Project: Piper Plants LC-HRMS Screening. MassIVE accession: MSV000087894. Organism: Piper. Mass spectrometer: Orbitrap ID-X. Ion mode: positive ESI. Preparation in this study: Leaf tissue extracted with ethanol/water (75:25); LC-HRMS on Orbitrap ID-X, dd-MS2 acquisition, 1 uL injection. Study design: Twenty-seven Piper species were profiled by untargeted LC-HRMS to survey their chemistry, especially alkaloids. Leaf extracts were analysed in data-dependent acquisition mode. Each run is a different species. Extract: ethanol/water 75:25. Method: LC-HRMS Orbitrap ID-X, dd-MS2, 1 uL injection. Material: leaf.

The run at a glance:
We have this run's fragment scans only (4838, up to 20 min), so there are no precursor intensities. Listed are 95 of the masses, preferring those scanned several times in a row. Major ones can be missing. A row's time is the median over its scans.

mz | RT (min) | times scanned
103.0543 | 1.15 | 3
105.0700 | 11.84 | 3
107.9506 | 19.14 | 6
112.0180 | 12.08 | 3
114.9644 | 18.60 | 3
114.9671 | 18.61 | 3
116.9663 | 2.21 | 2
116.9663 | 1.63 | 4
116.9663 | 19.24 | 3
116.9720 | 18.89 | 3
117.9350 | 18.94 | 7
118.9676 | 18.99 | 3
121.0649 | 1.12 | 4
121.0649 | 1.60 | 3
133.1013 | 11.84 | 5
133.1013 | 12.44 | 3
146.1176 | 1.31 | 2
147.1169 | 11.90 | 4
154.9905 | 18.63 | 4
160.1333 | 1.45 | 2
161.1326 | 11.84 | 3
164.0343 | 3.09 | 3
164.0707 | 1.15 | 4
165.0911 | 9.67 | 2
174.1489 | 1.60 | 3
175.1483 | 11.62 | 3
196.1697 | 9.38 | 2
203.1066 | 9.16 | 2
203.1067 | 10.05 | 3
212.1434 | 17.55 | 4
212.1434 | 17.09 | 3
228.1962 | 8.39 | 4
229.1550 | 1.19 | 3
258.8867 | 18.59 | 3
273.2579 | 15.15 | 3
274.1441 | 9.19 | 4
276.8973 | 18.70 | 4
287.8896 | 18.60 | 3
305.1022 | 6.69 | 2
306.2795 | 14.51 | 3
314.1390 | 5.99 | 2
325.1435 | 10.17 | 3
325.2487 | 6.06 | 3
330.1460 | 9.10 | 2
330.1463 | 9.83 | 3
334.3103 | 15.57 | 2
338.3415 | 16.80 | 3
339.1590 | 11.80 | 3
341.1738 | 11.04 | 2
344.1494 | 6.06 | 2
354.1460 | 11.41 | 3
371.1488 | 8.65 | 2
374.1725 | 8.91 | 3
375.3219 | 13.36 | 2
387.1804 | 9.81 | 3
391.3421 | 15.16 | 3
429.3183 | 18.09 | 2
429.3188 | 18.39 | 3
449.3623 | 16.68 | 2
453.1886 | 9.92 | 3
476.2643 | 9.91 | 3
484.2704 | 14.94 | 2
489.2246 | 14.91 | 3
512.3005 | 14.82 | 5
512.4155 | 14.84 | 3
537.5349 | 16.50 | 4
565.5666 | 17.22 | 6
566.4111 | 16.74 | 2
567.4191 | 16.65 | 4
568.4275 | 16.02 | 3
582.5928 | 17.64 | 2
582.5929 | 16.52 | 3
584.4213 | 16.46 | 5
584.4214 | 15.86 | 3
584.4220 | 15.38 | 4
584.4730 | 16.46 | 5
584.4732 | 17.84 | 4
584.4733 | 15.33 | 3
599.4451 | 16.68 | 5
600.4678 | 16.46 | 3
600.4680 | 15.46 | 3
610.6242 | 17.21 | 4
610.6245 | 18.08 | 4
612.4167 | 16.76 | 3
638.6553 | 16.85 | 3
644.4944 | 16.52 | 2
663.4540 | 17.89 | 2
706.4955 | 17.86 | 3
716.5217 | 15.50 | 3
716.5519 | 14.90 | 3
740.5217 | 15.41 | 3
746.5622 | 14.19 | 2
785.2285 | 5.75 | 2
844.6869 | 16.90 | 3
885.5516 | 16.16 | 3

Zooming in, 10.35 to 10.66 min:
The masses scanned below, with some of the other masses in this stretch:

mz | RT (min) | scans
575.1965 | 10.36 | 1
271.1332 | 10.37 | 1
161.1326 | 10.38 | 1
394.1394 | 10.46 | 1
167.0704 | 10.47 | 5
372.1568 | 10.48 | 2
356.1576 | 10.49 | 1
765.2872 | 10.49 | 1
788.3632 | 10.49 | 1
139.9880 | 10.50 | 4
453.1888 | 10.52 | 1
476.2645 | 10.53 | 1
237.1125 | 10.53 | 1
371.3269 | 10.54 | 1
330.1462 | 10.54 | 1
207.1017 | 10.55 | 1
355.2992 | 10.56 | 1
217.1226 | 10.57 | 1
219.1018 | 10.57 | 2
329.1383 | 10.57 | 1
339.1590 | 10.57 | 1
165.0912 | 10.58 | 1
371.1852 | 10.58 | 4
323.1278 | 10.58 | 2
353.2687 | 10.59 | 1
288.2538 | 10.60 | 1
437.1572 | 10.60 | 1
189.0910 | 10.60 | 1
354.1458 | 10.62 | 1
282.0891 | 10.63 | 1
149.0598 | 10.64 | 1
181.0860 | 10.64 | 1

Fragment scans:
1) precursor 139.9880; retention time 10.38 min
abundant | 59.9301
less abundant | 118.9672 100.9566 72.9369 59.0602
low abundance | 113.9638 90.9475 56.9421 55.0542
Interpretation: Reads as inorganic or metal-containing ion. (p = 0.80)

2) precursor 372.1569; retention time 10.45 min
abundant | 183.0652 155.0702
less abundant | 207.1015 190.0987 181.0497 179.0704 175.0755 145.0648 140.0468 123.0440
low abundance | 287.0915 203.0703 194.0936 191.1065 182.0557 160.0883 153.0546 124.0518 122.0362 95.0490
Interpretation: By mass alone: 155.0702 C8H11O3+, 123.0440 C7H7O2+. Formula candidates: C17H27NO6P+ 0.50; C19H22N3O5+ 0.09.

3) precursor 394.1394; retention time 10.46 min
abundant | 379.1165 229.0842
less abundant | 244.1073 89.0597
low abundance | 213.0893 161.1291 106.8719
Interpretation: By mass alone: 89.0597 C4H9O2+. Formula candidates: C21H20N3O5+ 0.55. The first would be C21H19N3O5 as [M+H]+.

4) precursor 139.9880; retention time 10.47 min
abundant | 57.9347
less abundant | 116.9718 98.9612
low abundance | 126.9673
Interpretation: Reads as inorganic or metal-containing ion. (p = 0.80)

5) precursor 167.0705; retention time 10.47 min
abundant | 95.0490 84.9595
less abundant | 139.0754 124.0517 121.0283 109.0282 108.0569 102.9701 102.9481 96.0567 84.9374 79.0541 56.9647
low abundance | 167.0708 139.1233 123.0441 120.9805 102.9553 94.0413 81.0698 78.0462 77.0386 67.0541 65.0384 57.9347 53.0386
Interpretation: Composition C9H11O3+; not identified further. Possibly formed in the source. Much of the strong signal is not assigned to this ion.

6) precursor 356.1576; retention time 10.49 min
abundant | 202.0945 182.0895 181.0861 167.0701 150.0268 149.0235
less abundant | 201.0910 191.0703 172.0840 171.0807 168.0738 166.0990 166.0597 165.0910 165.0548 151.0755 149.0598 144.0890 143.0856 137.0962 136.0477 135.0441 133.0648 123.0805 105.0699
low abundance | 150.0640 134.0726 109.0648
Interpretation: Composition C21H23O5+; not identified further. What was isolated is the M+1 isotope of that ion. (p = 0.95)

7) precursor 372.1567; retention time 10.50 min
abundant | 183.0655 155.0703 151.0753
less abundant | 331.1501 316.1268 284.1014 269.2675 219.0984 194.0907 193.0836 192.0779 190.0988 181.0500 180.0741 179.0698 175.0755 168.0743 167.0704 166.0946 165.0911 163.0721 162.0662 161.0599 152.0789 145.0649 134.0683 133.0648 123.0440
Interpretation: By mass alone: 167.0704 C9H11O3+, 165.0911 C10H13O2+, 155.0703 C8H11O3+, 151.0753 C9H11O2+, 123.0440 C7H7O2+.

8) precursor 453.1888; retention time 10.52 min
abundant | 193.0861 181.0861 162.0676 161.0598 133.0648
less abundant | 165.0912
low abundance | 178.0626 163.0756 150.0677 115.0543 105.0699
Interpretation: Likely C=CCc1cc(OC)c(OC(C)C(OC(C)=O)c2ccc(OC)c(OC)c2)c(OC)c1 or a close isomer (C24H30O7, [M+Na]+). (p = 0.89).
Fragment ions:
  m/z 133.0648 C9H9O+
  m/z 161.0598 C10H9O2+
  m/z 162.0676 C10H10O2+•
  m/z 165.0912 C10H13O2+
  m/z 181.0861 C10H13O3+
  m/z 193.0861 C11H13O3+
Structure candidates for C24H30O7 [M+Na]+, most likely first:
  C=CCc1cc(OC)c(OC(C)C(OC(C)=O)c2ccc(OC)c(OC)c2)c(OC)c1, p=0.06
  C=CCc1ccc(OC)c(OC(C)C(OC(C)=O)c2ccc(OC)c(OC)c2)c1OC, p=0.06
  C=CCc1cc(OC)c(OC)cc1OC(C)C(OC(C)=O)c1ccc(OC)c(OC)c1, p=0.05
  not listed, p=0.83

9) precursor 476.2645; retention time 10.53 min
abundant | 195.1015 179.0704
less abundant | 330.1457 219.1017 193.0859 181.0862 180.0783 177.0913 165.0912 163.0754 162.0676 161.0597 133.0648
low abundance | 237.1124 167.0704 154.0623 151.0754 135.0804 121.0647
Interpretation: Likely formula C26H34O7 ([M+NH4]+, ion C26H38NO7+). (p = 0.92).
Fragment ions:
  m/z 133.0648 C9H9O+
  m/z 151.0754 C9H11O2+
  m/z 161.0597 C10H9O2+
  m/z 163.0754 C10H11O2+
  m/z 165.0912 C10H13O2+
  m/z 177.0913 C11H13O2+
  m/z 179.0704 C10H11O3+
  m/z 180.0783 C10H12O3+•
  m/z 181.0862 C10H13O3+
  m/z 193.0859 C11H13O3+
  m/z 195.1015 C11H15O3+
  m/z 219.1017 C13H15O3+

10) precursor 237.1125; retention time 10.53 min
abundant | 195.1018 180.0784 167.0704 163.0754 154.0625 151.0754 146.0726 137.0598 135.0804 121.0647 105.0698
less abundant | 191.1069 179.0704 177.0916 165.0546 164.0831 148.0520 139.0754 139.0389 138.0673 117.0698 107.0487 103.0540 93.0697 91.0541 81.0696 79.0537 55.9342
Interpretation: Likely formula C13H16O4 ([M+H]+, ion C13H17O4+). (p = 0.98).
Fragment ions:
  m/z 79.0537 C6H7+
  m/z 81.0696 C6H9+
  m/z 91.0541 C7H7+
  m/z 93.0697 C7H9+
  m/z 103.0540 C8H7+
  m/z 105.0698 C8H9+
  m/z 107.0487 C7H7O+
  m/z 117.0698 C9H9+
  m/z 121.0647 C8H9O+
  m/z 135.0804 C9H11O+
  m/z 137.0598 C8H9O2+
  m/z 138.0673 C8H10O2+•
  m/z 139.0389 C7H7O3+ loss of C6H10O
  m/z 139.0754 C8H11O2+ loss of C5H6O2
  m/z 146.0726 C10H10O+•
  m/z 148.0520 C9H8O2+•
  m/z 151.0754 C9H11O2+ loss of C4H6O2
  m/z 154.0625 C8H10O3+•
  m/z 163.0754 C10H11O2+ loss of C3H6O2
  m/z 164.0831 C10H12O2+•
  m/z 165.0546 C9H9O3+ loss of C4H8O
  m/z 167.0704 C9H11O3+ loss of C4H6O
  m/z 177.0916 C11H13O2+ loss of C2H4O2
  m/z 179.0704 C10H11O3+ loss of C3H6O
  m/z 180.0784 C10H12O3+•
  m/z 191.1069 C12H15O2+ loss of CH2O2
  m/z 195.1018 C11H15O3+ loss of C2H2O

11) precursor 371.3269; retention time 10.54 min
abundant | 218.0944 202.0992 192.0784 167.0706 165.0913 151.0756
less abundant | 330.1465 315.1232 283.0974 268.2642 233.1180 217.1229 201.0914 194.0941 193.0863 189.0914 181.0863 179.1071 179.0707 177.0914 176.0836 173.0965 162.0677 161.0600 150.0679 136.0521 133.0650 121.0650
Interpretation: Composition C21H43N2O3+; not identified further. This scan alone may not settle the call. (p = 0.94).
Fragment ions:
  m/z 121.0650 C8H9O+
  m/z 133.0650 C9H9O+
  m/z 150.0679 C9H10O2+•
  m/z 151.0756 C9H11O2+
  m/z 165.0913 C10H13O2+
  m/z 167.0706 C9H11O3+
  m/z 173.0965 C12H13O+
  m/z 177.0914 C11H13O2+
  m/z 179.1071 C11H15O2+
  m/z 181.0863 C10H13O3+

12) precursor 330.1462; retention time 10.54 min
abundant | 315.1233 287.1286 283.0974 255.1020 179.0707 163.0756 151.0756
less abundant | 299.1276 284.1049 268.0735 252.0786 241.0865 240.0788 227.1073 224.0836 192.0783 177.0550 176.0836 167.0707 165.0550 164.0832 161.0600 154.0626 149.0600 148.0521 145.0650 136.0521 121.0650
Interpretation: Losses from the precursor: C2H6O to 284.1049. By mass alone: 151.0756 C9H11O2+, 121.0650 C8H9O+.

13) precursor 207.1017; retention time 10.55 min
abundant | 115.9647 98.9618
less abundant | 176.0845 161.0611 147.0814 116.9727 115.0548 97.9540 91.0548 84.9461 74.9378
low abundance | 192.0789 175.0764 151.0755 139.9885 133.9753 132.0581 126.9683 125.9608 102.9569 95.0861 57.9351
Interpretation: Composition C12H15O3+; not identified further. This ion alone may not settle the call. Much of the strong signal is not assigned to this ion.

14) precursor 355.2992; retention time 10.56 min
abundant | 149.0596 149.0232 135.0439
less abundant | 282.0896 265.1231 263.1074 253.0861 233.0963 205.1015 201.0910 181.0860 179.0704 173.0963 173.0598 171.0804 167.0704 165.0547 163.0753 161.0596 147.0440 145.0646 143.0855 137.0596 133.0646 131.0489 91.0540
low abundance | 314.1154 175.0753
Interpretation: By mass alone: 143.0855 C11H11+, 137.0596 C8H9O2+, 91.0540 C7H7+.

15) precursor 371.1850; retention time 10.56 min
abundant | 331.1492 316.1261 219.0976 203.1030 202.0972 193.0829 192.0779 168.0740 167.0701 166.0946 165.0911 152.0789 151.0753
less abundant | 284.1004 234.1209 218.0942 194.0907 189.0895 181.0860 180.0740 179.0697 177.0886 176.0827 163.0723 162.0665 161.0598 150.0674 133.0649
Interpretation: Ion formula probably C22H27O5+. Much of the strong signal is not assigned to this ion.

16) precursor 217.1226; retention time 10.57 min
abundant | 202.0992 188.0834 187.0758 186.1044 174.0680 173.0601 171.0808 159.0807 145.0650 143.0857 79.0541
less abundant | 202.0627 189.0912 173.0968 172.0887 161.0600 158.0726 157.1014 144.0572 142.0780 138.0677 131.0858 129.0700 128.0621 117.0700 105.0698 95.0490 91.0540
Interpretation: Composition C14H17O2+; not identified further. (p = 1.00).
Fragment ions:
  m/z 79.0541 C6H7+
  m/z 91.0540 C7H7+
  m/z 95.0490 C6H7O+
  m/z 105.0698 C8H9+
  m/z 117.0700 C9H9+
  m/z 128.0621 C10H8+•
  m/z 129.0700 C10H9+ loss of C4H8O2
  m/z 131.0858 C10H11+ loss of C4H6O2
  m/z 138.0677 C8H10O2+•
  m/z 142.0780 C11H10+•
  m/z 143.0857 C11H11+ loss of C3H6O2
  m/z 144.0572 C10H8O+•
  m/z 145.0650 C10H9O+ loss of C4H8O
  m/z 157.1014 C12H13+ loss of C2H4O2
  m/z 158.0726 C11H10O+•
  m/z 159.0807 C11H11O+ loss of C3H6O
  m/z 161.0600 C10H9O2+ loss of C4H8
  m/z 171.0808 C12H11O+ loss of C2H6O
  m/z 172.0887 C12H12O+•
  m/z 173.0601 C11H9O2+ loss of C3H8
  m/z 174.0680 C11H10O2+•
  m/z 186.1044 C13H14O+•
  m/z 187.0758 C12H11O2+ loss of C2H6
  m/z 188.0834 C12H12O2+•
  m/z 189.0912 C12H13O2+ loss of C2H4
  m/z 202.0992 C13H14O2+•

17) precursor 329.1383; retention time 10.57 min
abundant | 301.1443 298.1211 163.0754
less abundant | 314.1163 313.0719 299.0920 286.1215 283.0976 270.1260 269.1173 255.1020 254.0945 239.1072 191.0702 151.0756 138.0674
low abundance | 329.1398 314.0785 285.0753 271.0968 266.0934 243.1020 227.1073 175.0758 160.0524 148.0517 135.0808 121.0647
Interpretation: Composition C19H21O5+; not identified further. (p = 0.99).
Fragment ions:
  m/z 138.0674 C8H10O2+•
  m/z 151.0756 C9H11O2+
  m/z 163.0754 C10H11O2+
  m/z 191.0702 C11H11O3+
  m/z 239.1072 C16H15O2+ loss of C3H6O3
  m/z 255.1020 C16H15O3+ loss of C3H6O2
  m/z 269.1173 C17H17O3+ loss of C2H4O2
  m/z 271.0968 C16H15O4+ loss of C3H6O
  m/z 299.0920 C17H15O5+ loss of C2H6
  m/z 329.1398 C19H21O5+ precursor

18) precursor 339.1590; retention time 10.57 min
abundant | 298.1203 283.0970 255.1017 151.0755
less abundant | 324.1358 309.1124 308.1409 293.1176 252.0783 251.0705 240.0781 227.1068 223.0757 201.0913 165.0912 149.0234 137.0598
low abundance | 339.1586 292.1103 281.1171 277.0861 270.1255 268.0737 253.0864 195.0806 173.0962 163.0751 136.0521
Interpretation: Composition C21H23O4+; not identified further. (p = 1.00).
Fragment ions:
  m/z 137.0598 C8H9O2+
  m/z 149.0234 C8H5O3+
  m/z 151.0755 C9H11O2+
  m/z 165.0912 C10H13O2+
  m/z 201.0913 C13H13O2+
  m/z 223.0757 C15H11O2+
  m/z 227.1068 C15H15O2+
  m/z 240.0781 C15H12O3+•
  m/z 251.0705 C16H11O3+ loss of C5H12O
  m/z 255.1017 C16H15O3+ loss of C5H8O
  m/z 283.0970 C17H15O4+ loss of C4H8
  m/z 293.1176 C19H17O3+ loss of C2H6O
  m/z 298.1203 C18H18O4+•
  m/z 308.1409 C20H20O3+•
  m/z 309.1124 C19H17O4+ loss of C2H6
  m/z 339.1586 C21H23O4+ precursor

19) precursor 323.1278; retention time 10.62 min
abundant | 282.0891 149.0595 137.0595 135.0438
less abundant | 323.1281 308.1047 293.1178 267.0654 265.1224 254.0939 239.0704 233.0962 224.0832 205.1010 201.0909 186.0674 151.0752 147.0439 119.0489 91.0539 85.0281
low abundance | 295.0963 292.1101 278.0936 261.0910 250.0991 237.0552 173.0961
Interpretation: Tentatively Burchellin, C=CCC12C=C(OC)C(=O)C=C1OC(c1ccc3c(c1)OCO3)C2C (C20H20O5, [M+H-H2O]+). (p = 0.53).
Fragment ions:
  m/z 85.0281 C4H5O2+
  m/z 91.0539 C7H7+
  m/z 119.0489 C8H7O+
  m/z 135.0438 C8H7O2+
  m/z 137.0595 C8H9O2+
  m/z 147.0439 C9H7O2+
  m/z 149.0595 C9H9O2+
  m/z 151.0752 C9H11O2+
  m/z 173.0961 C12H13O+
  m/z 201.0909 C13H13O2+
  m/z 205.1010 C16H13+
  m/z 233.0962 C17H13O+ loss of C3H6O3
  m/z 237.0552 C15H9O3+ loss of C5H10O
  m/z 239.0704 C15H11O3+ loss of C5H8O
  m/z 254.0939 C16H14O3+•
  m/z 261.0910 C18H13O2+ loss of C2H6O2
  m/z 265.1224 C18H17O2+ loss of C2H2O2
  m/z 267.0654 C16H11O4+ loss of C4H8
  m/z 282.0891 C17H14O4+•
  m/z 293.1178 C19H17O3+ loss of CH2O
  m/z 295.0963 C18H15O4+ loss of C2H4
  m/z 308.1047 C19H16O4+•
  m/z 323.1281 C20H19O4+ precursor
Structure candidates for C20H20O5 [M+H-H2O]+, most likely first:
  Burchellin, C=CCC12C=C(OC)C(=O)C=C1OC(c1ccc3c(c1)OCO3)C2C, p=0.53
  not listed, p=0.47

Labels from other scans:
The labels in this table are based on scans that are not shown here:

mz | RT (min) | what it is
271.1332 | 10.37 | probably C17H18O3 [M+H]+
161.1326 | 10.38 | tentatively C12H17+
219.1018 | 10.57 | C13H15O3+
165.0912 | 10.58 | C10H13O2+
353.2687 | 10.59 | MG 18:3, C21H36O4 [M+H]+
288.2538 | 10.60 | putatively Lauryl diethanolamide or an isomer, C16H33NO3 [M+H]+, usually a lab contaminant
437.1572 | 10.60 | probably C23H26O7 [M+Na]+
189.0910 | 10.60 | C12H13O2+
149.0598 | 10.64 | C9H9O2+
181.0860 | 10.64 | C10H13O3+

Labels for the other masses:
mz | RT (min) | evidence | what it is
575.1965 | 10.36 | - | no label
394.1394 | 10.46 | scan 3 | no label
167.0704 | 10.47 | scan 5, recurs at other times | probably C9H11O3+ (the spectrum may be mixed) (perhaps background, or a peak's tail)
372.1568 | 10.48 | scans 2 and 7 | no label
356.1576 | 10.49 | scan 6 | perhaps an isotope peak of C21H23O5+
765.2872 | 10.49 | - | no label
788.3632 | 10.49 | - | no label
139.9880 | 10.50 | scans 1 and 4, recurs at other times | probably an inorganic or metal-containing ion (perhaps background, or a peak's tail)
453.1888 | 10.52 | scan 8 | likely C=CCc1cc(OC)c(OC(C)C(OC(C)=O)c2ccc(OC)c(OC)c2)c(OC)c1 or an isomer, C24H30O7 [M+Na]+
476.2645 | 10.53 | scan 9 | probably C26H34O7 [M+NH4]+
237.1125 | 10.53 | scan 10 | probably C13H16O4 [M+H]+
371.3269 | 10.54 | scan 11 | probably C21H43N2O3+
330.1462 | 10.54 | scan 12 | no label
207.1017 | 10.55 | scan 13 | probably C12H15O3+ (the spectrum may be mixed)
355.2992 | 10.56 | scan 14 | no label
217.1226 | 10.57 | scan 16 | C14H17O2+
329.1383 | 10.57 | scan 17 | C19H21O5+
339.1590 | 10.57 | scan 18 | C21H23O4+
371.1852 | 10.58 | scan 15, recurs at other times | tentatively C22H27O5+ (the spectrum may be mixed) (perhaps background, or a peak's tail)
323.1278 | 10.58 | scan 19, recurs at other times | tentatively Burchellin, C20H20O5 [M+H-H2O]+ (perhaps background, or a peak's tail)
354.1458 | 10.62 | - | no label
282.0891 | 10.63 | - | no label